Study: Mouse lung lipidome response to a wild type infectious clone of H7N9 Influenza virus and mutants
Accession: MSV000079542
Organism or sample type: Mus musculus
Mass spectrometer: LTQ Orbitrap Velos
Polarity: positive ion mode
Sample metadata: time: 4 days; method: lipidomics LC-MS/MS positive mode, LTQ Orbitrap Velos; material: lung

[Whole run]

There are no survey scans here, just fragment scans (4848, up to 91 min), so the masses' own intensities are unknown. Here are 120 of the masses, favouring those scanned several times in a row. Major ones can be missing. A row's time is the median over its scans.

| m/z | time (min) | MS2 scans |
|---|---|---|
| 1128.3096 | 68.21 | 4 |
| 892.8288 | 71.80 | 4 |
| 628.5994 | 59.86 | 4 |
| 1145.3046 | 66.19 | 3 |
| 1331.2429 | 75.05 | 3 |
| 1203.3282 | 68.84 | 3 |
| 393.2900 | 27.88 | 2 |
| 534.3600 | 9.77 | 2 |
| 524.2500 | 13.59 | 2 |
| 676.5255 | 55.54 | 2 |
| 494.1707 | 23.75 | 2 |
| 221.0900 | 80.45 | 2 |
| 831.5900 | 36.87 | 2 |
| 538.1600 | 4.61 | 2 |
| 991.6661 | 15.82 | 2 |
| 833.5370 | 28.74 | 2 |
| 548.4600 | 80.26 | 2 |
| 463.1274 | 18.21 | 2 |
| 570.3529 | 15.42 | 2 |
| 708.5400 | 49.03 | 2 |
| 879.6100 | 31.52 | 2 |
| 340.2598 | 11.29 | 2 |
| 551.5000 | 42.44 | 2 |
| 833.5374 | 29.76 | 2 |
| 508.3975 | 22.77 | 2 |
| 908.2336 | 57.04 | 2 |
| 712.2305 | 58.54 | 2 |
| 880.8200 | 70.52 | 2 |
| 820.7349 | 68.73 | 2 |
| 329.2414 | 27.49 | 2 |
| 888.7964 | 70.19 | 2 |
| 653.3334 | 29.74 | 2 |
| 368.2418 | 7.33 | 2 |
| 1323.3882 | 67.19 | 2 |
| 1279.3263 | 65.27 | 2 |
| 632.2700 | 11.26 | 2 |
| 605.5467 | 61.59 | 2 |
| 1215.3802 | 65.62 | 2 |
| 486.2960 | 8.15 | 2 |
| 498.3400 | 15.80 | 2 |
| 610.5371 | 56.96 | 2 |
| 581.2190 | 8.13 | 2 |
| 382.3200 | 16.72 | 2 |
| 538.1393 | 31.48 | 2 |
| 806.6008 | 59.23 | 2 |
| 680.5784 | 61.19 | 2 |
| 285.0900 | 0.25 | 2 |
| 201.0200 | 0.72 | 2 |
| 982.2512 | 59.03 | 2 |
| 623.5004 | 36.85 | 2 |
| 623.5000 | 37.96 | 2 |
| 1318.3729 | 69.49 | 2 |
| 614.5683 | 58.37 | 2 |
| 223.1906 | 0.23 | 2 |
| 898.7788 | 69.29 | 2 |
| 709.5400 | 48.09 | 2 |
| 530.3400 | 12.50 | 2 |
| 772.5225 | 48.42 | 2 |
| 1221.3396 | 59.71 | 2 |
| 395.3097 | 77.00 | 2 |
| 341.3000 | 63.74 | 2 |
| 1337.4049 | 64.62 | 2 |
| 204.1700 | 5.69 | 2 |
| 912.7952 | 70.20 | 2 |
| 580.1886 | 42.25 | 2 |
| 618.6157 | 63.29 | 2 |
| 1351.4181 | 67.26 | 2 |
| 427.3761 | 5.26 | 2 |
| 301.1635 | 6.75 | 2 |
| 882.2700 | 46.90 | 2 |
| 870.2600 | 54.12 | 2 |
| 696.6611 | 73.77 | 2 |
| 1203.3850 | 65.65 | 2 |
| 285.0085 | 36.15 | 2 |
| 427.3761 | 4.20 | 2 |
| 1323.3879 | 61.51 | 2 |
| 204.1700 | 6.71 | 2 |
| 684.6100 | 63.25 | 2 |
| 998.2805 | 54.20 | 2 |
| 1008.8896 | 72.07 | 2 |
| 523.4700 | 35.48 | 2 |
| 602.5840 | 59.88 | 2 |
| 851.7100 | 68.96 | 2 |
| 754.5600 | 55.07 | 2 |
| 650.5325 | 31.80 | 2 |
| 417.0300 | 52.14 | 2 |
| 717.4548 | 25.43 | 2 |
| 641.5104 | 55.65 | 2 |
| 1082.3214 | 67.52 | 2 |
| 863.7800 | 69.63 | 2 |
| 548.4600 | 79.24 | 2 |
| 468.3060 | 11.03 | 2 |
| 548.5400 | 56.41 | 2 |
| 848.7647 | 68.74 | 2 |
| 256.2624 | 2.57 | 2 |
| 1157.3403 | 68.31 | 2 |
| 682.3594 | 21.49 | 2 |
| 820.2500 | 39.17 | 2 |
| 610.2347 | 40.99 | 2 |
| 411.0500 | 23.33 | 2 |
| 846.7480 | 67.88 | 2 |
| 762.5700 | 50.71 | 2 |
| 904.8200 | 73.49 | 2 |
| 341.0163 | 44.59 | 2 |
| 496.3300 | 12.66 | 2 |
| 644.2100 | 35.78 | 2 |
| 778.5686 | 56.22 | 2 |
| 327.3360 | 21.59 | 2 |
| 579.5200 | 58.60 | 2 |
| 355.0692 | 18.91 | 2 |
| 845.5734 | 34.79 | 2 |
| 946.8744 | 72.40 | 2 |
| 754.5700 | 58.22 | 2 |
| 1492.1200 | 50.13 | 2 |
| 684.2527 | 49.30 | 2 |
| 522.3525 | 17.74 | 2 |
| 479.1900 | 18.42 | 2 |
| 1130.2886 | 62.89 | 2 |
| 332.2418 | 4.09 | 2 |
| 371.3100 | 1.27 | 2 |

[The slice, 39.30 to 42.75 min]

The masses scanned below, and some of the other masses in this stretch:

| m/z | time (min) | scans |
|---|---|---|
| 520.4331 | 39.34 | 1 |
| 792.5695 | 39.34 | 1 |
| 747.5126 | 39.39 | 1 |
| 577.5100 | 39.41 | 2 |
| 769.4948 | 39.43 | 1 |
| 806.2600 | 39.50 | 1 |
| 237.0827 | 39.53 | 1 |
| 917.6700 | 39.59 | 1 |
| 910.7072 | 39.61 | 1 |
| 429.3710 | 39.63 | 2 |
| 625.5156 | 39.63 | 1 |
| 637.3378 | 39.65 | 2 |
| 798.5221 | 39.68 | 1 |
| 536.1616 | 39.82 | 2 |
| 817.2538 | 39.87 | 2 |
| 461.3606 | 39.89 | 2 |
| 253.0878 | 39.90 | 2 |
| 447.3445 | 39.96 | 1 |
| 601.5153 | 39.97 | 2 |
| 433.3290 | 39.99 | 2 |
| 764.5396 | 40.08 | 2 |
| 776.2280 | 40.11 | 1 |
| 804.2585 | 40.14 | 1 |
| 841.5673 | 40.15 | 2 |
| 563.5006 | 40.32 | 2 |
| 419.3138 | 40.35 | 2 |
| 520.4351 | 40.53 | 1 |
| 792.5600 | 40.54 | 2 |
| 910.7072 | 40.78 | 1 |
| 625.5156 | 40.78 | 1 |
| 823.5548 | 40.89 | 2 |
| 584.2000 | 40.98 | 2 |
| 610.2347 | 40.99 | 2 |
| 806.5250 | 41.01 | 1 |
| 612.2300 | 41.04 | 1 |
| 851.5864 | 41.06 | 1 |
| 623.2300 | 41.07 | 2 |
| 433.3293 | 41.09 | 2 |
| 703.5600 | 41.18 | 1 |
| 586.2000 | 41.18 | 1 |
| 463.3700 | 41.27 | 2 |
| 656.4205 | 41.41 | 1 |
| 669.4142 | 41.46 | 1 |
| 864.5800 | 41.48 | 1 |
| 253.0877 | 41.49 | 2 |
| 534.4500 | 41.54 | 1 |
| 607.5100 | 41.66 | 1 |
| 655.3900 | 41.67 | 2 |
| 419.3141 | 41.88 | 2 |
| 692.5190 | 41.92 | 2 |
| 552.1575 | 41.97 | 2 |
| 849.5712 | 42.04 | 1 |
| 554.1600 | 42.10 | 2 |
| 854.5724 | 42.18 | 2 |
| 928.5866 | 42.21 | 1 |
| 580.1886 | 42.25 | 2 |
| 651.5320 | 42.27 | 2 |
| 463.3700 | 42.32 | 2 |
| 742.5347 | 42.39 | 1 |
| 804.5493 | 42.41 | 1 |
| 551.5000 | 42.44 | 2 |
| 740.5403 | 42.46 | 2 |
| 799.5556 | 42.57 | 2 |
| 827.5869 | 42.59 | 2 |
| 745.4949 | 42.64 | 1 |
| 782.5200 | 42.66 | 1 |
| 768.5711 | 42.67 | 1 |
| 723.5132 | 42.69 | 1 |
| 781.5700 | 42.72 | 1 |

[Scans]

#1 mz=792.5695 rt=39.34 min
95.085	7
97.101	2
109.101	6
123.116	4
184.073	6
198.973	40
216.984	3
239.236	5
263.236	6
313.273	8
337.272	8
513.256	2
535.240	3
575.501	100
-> Ion formula probably C42H83NO10P+. Confidence 0.62.
Peaks: 575.501 C37H67O4+; 337.272 C21H37O3+; 313.273 C19H37O3+; 263.236 C18H31O+; 239.236 C16H31O+; 184.073 C5H15NO4P+; 109.101 C8H13+; 95.085 C7H11+

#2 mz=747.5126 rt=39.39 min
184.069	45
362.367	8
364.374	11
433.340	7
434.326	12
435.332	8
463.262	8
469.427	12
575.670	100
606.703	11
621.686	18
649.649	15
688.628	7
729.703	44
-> Ion formula probably C40H76O10P+. A better scan would help confirm this. Some main peaks are unassigned, so the spectrum may be mixed.

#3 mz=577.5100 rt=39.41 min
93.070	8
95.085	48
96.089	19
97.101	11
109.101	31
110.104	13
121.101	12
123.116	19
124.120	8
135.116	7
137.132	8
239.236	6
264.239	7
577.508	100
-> Fragments with one fitting formula: 137.132 C10H17+, 135.116 C10H15+, 123.116 C9H15+, 121.101 C9H13+, 109.101 C8H13+, 97.101 C7H13+, 95.085 C7H11+, 93.070 C7H9+.

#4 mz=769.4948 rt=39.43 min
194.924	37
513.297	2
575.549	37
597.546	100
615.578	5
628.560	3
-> Ion formula probably C40H75NaO10P+.

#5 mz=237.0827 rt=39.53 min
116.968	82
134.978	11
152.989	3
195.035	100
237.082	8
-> Likely inorganic or metal-containing ion. Confidence 0.93.

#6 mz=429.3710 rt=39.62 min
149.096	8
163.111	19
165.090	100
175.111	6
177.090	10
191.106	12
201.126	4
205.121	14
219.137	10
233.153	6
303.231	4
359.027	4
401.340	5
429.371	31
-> The ion is C29H49O2+. Confidence 0.99.
Peaks: 429.371 C29H49O2+ (precursor); 401.340 C27H45O2+ (C2H4 lost); 233.153 C15H21O2+; 219.137 C14H19O2+; 205.121 C13H17O2+; 191.106 C12H15O2+; 177.090 C11H13O2+; 175.111 C12H15O+; 165.090 C10H13O2+; 163.111 C11H15O+; 149.096 C10H13O+

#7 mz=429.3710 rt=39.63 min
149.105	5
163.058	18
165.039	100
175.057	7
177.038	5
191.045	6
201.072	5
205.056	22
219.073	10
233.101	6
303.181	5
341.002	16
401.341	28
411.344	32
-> The ion is C29H49O2+. A better scan would help confirm this. Some main peaks are unassigned, so the spectrum may be mixed.

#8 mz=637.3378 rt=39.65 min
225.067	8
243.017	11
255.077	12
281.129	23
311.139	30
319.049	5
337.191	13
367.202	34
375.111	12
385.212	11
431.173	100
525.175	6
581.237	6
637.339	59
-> Candidate ion formulas, none certain: C34H55O7P2+, score 0.41.

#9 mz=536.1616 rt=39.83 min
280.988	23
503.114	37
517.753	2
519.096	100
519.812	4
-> Likely siloxane background ion. A better scan would help confirm this. Confidence 0.93.

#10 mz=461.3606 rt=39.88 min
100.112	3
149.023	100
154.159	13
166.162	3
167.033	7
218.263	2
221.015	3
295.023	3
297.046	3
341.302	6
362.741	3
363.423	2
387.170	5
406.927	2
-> Ion formula probably C29H49O4+. Another ion of the same compound would help confirm this. Confidence 0.64.
Peaks: 341.302 C21H41O3+; 167.033 C8H7O4+; 149.023 C8H5O3+

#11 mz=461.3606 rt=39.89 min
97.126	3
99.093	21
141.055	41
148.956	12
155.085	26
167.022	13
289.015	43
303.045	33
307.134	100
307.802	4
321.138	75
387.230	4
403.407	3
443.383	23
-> The ion is C29H49O4+. A better scan would help confirm this. Some main peaks are unassigned, so the spectrum may be mixed.

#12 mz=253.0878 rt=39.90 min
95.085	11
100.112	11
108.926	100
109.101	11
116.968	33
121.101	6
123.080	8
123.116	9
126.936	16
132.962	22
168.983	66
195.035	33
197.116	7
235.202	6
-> Fragments with one fitting formula: 123.116 C9H15+, 123.080 C8H11O+, 121.101 C9H13+, 109.101 C8H13+, 95.085 C7H11+.

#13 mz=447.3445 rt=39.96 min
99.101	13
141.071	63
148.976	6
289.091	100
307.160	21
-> Ion formula probably C28H47O4+. A better scan would help confirm this. Some main peaks are unassigned, so the spectrum may be mixed.

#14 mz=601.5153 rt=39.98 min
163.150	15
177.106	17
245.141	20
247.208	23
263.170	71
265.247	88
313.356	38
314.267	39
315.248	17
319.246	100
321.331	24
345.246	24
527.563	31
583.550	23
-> Ion formula probably C39H69O4+. A better scan would help confirm this. Some main peaks are unassigned, so the spectrum may be mixed.

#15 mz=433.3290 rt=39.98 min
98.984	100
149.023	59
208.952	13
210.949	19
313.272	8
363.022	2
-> Ion formula probably C27H45O4+. Some main peaks are unassigned, so the spectrum may be mixed.

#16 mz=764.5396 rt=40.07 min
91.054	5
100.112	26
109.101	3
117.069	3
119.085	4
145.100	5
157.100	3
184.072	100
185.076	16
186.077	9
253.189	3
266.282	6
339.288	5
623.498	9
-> [M+H]+ of PS 34:0, C40H78NO10P. A better scan would help confirm this. Confidence 0.90.
Peaks: 623.498 C34H72O7P+; 339.288 C21H39O3+; 266.282 C18H36N+; 184.072 C5H15NO4P+; 145.100 C11H13+; 100.112 C6H14N+; 91.054 C7H7+

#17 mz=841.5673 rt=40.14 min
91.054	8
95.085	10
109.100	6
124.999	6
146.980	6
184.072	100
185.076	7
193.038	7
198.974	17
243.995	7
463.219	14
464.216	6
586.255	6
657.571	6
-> Ion formula probably C45H82N2O10P+.
Peaks: 463.219 C20H36N2O8P+; 198.974 C2H4N2O7P+; 193.038 C5H10N2O4P+; 184.072 C5H15NO4P+; 124.999 C2H6O4P+; 109.100 C8H13+; 95.085 C7H11+; 91.054 C7H7+

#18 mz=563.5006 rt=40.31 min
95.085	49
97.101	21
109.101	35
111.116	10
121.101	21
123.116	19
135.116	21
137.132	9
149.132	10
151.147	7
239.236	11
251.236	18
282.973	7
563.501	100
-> Ion formula probably C36H67O4+.
Peaks: 563.501 C36H67O4+ (precursor); 251.236 C17H31O+; 239.236 C16H31O+; 151.147 C11H19+; 149.132 C11H17+; 137.132 C10H17+; 135.116 C10H15+; 123.116 C9H15+; 121.101 C9H13+; 111.116 C8H15+; 109.101 C8H13+; 97.101 C7H13+; 95.085 C7H11+

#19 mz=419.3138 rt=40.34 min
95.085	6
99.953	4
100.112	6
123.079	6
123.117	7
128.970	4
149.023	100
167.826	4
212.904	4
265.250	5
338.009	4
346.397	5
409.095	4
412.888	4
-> Ion C26H43O4+, likely [M+H]+ of C26H42O4; structure open. Confidence 0.80. Likely class: Benzene and substituted derivatives.
Peaks: 149.023 C8H5O3+; 123.117 C9H15+; 123.079 C8H11O+; 95.085 C7H11+
Structure candidates for C26H42O4 [M+H]+, most likely first: Diisononyl phthalate, CC(C)CCCCCCOC(=O)c1ccccc1C(=O)OCCCCCCC(C)C: 0.09; Octyl decyl phthalate, CCCCCCCCCCOC(=O)c1ccccc1C(=O)OCCCCCCCC: 0.06; 1-O-dodecyl 2-O-(4-methylpentyl) benzene-1,2-dicarboxylate, CCCCCCCCCCCCOC(=O)c1ccccc1C(=O)OCCCC(C)C: 0.04; Dinonyl phthalate, CCCCCCCCCOC(=O)c1ccccc1C(=O)OCCCCCCCCC: 0.04; other: 0.77

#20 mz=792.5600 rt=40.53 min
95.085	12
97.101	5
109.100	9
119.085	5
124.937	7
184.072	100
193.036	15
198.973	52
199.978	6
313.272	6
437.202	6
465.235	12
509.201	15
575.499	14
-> Fragments with one fitting formula: 119.085 C9H11+, 109.100 C8H13+, 95.085 C7H11+.

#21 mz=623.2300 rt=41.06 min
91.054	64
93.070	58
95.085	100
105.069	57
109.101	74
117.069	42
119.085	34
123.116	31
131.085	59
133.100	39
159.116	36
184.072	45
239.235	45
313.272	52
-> Fragments with one fitting formula: 159.116 C12H15+, 133.100 C10H13+, 131.085 C10H11+, 123.116 C9H15+, 119.085 C9H11+, 117.069 C9H9+, 109.101 C8H13+, 105.069 C8H9+, 95.085 C7H11+, 93.070 C7H9+, 91.054 C7H7+. Often a marker: 91.054 (benzyl or tropylium); isomers are possible.

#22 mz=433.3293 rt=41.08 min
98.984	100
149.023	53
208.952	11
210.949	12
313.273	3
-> Ion formula probably C27H45O4+. Some main peaks are unassigned, so the spectrum may be mixed.

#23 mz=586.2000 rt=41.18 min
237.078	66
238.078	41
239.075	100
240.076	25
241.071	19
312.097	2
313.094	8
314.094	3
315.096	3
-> Candidate ion formulas, none certain: C28H32N3O11+, score 0.16.

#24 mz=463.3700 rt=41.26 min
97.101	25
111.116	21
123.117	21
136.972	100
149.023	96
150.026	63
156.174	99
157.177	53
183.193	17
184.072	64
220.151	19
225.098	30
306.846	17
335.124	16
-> Fragments with one fitting formula: 156.174 C10H22N+, 123.117 C9H15+, 111.116 C8H15+, 97.101 C7H13+.

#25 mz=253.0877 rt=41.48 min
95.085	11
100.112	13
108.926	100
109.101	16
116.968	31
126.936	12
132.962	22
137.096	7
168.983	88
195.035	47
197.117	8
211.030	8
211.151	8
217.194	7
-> Fragments with one fitting formula: 137.096 C9H13O+, 109.101 C8H13+, 95.085 C7H11+.

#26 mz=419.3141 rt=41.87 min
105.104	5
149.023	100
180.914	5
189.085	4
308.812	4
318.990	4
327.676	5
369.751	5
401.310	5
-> Ion C26H43O4+, likely [M+H]+ of C26H42O4; structure open. Confidence 0.70.
Peaks: 149.023 C8H5O3+
Structure candidates for C26H42O4 [M+H]+, most likely first: Diisononyl phthalate, CC(C)CCCCCCOC(=O)c1ccccc1C(=O)OCCCCCCC(C)C: 0.18; Octyl decyl phthalate, CCCCCCCCCCOC(=O)c1ccccc1C(=O)OCCCCCCCC: 0.05; 2-O-(5-methylhexyl) 1-O-undecyl benzene-1,2-dicarboxylate, CCCCCCCCCCCOC(=O)c1ccccc1C(=O)OCCCCC(C)C: 0.04; 1-O-dodecyl 2-O-(4-methylpentyl) benzene-1,2-dicarboxylate, CCCCCCCCCCCCOC(=O)c1ccccc1C(=O)OCCCC(C)C: 0.04; 2-O-butan-2-yl 1-O-tetradecyl benzene-1,2-dicarboxylate, CCCCCCCCCCCCCCOC(=O)c1ccccc1C(=O)OC(C)CC: 0.03; other: 0.66

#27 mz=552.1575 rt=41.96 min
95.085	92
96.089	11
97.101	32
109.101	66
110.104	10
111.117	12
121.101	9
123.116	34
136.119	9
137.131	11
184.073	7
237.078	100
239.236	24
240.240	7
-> Fragments with one fitting formula: 123.116 C9H15+, 121.101 C9H13+, 111.117 C8H15+, 109.101 C8H13+, 97.101 C7H13+, 95.085 C7H11+.

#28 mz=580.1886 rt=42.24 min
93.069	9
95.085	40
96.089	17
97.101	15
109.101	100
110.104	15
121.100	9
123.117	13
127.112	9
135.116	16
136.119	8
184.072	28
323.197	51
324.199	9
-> Fragments with one fitting formula: 135.116 C10H15+, 127.112 C8H15O+, 123.117 C9H15+, 121.100 C9H13+, 109.101 C8H13+, 97.101 C7H13+, 95.085 C7H11+, 93.069 C7H9+.

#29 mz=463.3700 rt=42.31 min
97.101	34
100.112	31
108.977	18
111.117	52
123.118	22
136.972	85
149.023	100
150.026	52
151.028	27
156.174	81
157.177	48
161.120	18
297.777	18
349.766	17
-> Fragments with one fitting formula: 156.174 C10H22N+, 111.117 C8H15+, 100.112 C6H14N+, 97.101 C7H13+.

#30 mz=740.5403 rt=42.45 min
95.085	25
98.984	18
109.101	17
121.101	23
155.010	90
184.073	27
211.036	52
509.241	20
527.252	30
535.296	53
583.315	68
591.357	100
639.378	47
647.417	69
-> Ion formula probably C38H79NO10P+. Another ion of the same compound would help confirm this. Some main peaks are unassigned, so the spectrum may be mixed.

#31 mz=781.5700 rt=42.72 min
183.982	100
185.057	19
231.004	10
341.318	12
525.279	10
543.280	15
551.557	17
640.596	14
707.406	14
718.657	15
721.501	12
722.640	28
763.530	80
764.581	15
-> Ion formula probably C40H82N2O10P+. A better scan would help confirm this.

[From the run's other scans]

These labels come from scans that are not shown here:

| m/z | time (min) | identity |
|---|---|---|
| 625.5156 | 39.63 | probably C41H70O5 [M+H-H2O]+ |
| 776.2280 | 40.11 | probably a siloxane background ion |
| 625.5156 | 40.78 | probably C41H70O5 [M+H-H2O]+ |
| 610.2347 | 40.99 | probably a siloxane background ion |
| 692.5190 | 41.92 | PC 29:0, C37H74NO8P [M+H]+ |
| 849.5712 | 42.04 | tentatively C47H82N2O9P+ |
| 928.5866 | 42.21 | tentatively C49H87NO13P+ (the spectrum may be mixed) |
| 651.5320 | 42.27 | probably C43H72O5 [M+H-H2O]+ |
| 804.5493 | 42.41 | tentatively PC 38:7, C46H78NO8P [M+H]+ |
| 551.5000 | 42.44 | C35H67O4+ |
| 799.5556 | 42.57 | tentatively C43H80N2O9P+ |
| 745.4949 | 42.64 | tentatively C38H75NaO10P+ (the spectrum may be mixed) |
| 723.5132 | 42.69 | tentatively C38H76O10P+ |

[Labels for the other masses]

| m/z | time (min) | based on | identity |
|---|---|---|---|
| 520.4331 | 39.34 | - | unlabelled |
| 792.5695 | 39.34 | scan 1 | tentatively C42H83NO10P+ |
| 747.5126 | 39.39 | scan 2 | tentatively C40H76O10P+ (the spectrum may be mixed) |
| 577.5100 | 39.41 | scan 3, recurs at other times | unlabelled (perhaps background, or a peak's tail) |
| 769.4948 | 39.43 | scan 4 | tentatively C40H75NaO10P+ |
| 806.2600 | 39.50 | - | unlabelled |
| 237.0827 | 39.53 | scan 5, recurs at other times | probably an inorganic or metal-containing ion (perhaps background, or a peak's tail) |
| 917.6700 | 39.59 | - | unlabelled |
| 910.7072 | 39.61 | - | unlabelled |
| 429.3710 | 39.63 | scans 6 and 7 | C29H49O2+ |
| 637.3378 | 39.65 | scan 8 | unlabelled |
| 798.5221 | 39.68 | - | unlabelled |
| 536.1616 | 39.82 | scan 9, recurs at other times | probably a siloxane background ion (perhaps background, or a peak's tail) |
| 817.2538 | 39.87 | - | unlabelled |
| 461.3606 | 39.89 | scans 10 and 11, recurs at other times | tentatively C29H49O4+ (perhaps background, or a peak's tail) |
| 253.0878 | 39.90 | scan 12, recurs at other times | unlabelled (perhaps background, or a peak's tail) |
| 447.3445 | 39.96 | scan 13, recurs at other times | tentatively C28H47O4+ (the spectrum may be mixed) (perhaps background, or a peak's tail) |
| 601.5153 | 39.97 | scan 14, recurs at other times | tentatively C39H69O4+ (the spectrum may be mixed) (perhaps background, or a peak's tail) |
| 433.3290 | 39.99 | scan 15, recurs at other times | tentatively C27H45O4+ (the spectrum may be mixed) (perhaps background, or a peak's tail) |
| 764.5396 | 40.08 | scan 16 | likely PS 34:0, C40H78NO10P [M+H]+ |
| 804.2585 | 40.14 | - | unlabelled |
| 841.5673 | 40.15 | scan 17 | tentatively C45H82N2O10P+ |
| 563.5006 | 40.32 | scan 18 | tentatively C36H67O4+ |
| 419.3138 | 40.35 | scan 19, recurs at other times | probably C26H42O4 [M+H]+ (perhaps background, or a peak's tail) |
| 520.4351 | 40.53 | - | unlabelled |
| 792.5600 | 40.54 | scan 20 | unlabelled |
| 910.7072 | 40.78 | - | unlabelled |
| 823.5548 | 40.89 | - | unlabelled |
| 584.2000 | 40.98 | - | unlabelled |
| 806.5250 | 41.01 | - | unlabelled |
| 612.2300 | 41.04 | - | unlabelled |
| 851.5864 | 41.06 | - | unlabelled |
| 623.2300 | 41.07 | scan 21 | unlabelled |
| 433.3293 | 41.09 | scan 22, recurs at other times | tentatively C27H45O4+ (the spectrum may be mixed) (perhaps background, or a peak's tail) |
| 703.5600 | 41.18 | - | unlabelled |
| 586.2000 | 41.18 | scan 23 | unlabelled |
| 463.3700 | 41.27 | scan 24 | unlabelled |
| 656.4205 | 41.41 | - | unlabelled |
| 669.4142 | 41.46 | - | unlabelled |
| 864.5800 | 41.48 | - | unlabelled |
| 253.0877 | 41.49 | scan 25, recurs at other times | unlabelled (perhaps background, or a peak's tail) |
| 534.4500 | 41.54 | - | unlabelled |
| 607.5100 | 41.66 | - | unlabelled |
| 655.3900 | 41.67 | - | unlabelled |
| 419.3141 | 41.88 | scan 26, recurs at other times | probably C26H42O4 [M+H]+ (perhaps background, or a peak's tail) |
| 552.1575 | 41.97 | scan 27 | unlabelled |
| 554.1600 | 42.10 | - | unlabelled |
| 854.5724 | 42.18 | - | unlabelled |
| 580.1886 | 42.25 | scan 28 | unlabelled |
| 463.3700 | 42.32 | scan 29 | unlabelled |
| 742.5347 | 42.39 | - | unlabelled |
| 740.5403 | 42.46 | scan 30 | tentatively C38H79NO10P+ (the spectrum may be mixed) |
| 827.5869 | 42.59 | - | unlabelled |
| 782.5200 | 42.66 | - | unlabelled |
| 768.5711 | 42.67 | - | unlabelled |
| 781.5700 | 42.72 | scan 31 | tentatively C40H82N2O10P+ |